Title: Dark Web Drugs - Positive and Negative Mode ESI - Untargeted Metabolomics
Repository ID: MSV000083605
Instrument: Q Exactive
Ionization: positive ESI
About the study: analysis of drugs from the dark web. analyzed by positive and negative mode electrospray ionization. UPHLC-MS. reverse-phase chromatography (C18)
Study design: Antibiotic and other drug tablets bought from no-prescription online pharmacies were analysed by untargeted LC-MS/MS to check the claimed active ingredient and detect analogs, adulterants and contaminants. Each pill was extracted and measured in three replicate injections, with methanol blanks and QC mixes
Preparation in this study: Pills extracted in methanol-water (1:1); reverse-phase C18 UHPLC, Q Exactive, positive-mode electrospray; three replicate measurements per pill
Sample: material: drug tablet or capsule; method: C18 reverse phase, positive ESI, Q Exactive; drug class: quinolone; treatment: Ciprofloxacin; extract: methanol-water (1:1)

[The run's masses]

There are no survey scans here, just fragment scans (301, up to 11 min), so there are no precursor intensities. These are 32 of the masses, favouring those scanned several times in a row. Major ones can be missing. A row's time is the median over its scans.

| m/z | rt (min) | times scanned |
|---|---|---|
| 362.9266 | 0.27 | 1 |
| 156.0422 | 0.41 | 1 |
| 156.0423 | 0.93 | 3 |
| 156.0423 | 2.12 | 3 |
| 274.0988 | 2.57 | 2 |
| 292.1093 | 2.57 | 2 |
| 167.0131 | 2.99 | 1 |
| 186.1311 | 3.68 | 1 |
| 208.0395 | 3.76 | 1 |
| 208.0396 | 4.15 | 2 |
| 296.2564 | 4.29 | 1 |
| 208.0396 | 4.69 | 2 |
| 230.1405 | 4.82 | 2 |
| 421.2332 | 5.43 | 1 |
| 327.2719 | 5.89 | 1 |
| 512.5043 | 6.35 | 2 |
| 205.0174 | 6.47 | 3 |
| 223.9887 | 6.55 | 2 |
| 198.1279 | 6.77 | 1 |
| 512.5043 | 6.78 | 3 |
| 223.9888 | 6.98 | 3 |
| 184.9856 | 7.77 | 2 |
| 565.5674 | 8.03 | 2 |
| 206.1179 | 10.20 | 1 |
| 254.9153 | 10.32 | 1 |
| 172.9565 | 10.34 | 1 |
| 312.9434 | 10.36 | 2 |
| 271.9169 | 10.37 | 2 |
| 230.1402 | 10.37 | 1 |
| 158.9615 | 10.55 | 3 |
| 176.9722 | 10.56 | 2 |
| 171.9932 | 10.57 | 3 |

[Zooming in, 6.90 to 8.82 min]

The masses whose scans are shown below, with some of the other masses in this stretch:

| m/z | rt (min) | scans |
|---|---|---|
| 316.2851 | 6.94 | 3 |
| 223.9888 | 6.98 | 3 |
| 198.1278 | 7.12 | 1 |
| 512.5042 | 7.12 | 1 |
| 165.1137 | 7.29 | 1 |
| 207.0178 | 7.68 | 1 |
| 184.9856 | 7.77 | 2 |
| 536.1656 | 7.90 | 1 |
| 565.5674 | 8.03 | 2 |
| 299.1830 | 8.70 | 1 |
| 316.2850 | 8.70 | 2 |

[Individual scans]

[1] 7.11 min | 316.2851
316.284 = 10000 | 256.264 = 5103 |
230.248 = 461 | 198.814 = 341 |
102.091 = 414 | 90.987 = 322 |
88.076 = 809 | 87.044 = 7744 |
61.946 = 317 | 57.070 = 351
C18H38NO3+; most likely C18H37NO3 as [M+H]+. No structure assigned. Confidence 0.81.
Candidates for C18H37NO3 [M+H]+, with the chance of each:
- 2-[dodecyl(2-hydroxyethyl)amino]ethyl acetate, CCCCCCCCCCCCN(CCO)CCOC(C)=O 52%
- not listed 48%
Peaks:
- 316.284 = precursor
- 256.264 = C16H34NO+ loss of C2H4O2
- 230.248 = C14H32NO+ loss of C4H6O2
- 102.091 = C5H12NO+
- 88.076 = C4H10NO+
- 87.044 = C4H7O2+
- 57.070 = C4H9+

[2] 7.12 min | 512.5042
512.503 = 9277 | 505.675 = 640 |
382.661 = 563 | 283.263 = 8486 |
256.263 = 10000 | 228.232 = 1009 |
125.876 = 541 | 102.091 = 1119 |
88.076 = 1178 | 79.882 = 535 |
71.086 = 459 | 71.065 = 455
Composition C32H66NO3+; not identified further. Confidence 0.99.
Peaks:
- 512.503 = precursor
- 283.263 = C18H35O2+
- 256.263 = C16H34NO+
- 228.232 = C14H30NO+
- 102.091 = C5H12NO+
- 88.076 = C4H10NO+
- 71.086 = C5H11+

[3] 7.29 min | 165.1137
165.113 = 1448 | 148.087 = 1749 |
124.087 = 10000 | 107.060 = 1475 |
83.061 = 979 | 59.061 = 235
Composition C8H13N4+; not identified further. Confidence 1.00.
Peaks:
- 165.113 = precursor
- 148.087 = C8H10N3+ loss of NH3
- 124.087 = C6H10N3+ loss of C2H3N
- 107.060 = C6H7N2+ loss of C2H6N2
- 83.061 = C4H7N2+ loss of C4H6N2

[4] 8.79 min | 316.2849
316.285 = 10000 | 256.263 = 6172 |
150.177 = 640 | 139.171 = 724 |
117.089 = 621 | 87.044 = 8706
Composition C18H38NO3+; not identified further. Confidence 0.99.
Peaks:
- 316.285 = precursor
- 256.263 = C16H34NO+ loss of C2H4O2
- 87.044 = C4H7O2+

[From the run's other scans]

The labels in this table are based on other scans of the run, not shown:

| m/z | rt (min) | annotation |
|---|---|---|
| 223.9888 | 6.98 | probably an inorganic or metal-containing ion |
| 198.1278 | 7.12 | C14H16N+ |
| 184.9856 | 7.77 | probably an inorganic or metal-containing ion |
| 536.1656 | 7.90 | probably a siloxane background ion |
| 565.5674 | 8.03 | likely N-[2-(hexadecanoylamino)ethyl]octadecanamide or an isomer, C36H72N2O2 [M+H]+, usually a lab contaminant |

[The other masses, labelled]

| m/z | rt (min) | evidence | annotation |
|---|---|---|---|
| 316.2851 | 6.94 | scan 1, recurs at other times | probably C18H37NO3 [M+H]+ (perhaps background, or a peak's tail) |
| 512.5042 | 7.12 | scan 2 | C32H66NO3+ |
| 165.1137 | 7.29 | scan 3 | C8H13N4+ |
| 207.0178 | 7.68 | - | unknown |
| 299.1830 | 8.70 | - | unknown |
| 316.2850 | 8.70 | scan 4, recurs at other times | C18H38NO3+ (perhaps background, or a peak's tail) |